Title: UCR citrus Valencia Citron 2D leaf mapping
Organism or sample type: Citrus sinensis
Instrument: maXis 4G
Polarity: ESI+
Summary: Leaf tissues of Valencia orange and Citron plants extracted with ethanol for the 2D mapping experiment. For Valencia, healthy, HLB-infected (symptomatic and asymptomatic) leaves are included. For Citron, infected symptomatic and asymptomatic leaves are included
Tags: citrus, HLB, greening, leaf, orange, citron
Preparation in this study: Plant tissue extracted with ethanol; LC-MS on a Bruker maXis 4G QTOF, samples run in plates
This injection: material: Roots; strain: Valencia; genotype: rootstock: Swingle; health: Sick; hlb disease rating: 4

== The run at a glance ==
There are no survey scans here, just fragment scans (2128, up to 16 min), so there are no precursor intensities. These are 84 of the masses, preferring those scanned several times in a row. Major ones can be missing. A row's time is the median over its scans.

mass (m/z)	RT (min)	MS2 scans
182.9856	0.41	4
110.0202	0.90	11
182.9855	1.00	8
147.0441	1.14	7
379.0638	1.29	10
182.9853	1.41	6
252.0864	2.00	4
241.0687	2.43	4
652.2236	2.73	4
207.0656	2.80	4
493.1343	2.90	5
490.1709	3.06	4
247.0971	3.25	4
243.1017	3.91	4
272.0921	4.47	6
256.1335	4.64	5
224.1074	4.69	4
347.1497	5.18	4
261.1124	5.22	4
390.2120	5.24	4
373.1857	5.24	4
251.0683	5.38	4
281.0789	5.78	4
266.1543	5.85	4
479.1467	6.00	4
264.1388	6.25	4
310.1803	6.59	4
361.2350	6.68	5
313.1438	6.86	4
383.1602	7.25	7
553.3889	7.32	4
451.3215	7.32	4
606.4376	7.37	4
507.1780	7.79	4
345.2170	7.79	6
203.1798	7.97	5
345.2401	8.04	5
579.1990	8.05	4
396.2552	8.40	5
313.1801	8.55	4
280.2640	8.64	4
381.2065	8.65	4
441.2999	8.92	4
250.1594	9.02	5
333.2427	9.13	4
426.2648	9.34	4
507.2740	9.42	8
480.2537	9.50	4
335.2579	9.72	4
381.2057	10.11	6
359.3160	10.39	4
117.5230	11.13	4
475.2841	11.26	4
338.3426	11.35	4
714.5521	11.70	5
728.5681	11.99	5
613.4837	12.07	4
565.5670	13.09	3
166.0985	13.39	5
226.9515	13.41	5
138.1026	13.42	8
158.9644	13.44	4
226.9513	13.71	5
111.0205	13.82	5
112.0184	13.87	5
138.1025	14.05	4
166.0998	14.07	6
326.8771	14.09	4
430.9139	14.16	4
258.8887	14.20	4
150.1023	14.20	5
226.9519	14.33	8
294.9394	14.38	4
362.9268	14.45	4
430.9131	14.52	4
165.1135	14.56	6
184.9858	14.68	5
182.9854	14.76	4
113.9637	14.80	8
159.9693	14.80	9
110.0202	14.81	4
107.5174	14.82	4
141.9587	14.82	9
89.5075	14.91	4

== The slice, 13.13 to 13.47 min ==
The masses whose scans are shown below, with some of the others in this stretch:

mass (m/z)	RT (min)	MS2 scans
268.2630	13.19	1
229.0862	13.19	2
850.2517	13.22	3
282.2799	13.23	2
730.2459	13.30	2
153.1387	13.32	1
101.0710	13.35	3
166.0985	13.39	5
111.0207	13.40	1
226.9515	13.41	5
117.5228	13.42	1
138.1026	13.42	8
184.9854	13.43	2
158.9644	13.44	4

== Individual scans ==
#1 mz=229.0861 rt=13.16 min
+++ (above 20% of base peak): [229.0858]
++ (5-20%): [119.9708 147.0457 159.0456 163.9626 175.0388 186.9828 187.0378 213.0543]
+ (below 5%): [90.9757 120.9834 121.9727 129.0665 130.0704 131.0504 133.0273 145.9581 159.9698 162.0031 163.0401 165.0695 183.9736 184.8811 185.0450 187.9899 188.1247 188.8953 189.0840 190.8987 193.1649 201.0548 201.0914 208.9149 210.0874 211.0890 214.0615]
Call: Composition C14H13O3+; not identified further.

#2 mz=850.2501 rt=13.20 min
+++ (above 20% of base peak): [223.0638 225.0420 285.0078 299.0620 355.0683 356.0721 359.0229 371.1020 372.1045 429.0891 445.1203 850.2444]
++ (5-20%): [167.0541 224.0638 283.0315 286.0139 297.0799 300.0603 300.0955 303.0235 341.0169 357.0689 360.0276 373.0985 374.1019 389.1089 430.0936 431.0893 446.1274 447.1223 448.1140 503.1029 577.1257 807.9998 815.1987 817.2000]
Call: Reads as siloxane background ion. Confidence 0.95.

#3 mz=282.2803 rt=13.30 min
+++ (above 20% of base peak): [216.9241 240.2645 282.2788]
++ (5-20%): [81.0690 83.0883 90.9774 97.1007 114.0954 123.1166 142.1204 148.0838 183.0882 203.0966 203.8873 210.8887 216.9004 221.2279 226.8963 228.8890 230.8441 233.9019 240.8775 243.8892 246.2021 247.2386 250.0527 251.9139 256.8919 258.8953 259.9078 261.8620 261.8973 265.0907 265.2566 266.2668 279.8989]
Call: Tentative composition C18H36NO+. A better scan would help confirm this. Some main peaks are unassigned, so the spectrum may be mixed.

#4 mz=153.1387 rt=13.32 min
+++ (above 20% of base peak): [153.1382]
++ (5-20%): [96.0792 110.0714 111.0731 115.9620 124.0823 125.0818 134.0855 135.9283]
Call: Tentative composition C9H17N2+.

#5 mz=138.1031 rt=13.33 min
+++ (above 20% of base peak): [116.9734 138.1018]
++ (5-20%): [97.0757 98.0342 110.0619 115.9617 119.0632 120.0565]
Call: Composition C7H12N3+; not identified further. A better scan would help confirm this.

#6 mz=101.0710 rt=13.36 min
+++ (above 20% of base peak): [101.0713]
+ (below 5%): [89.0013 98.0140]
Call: Tentative composition C4H9N2O+. A better scan would help confirm this.

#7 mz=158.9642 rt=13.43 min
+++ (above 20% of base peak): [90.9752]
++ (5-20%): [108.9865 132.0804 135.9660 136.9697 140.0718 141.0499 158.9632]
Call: Reads as salt cluster ion. A better scan would help confirm this. Confidence 0.95.

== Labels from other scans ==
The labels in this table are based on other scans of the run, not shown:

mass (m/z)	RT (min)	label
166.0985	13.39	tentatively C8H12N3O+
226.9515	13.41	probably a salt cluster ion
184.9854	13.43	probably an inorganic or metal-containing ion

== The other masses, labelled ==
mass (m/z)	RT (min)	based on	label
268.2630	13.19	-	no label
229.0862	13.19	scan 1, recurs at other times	probably C14H13O3+ (perhaps background, or a peak's tail)
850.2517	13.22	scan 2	probably a siloxane background ion
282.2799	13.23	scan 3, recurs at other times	tentatively C18H36NO+ (the spectrum may be mixed) (perhaps background, or a peak's tail)
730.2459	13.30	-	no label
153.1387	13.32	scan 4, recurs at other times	tentatively C9H17N2+ (perhaps background, or a peak's tail)
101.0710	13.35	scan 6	tentatively C4H9N2O+
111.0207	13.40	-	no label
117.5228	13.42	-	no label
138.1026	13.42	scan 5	probably C7H12N3+
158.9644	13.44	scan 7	probably a salt cluster ion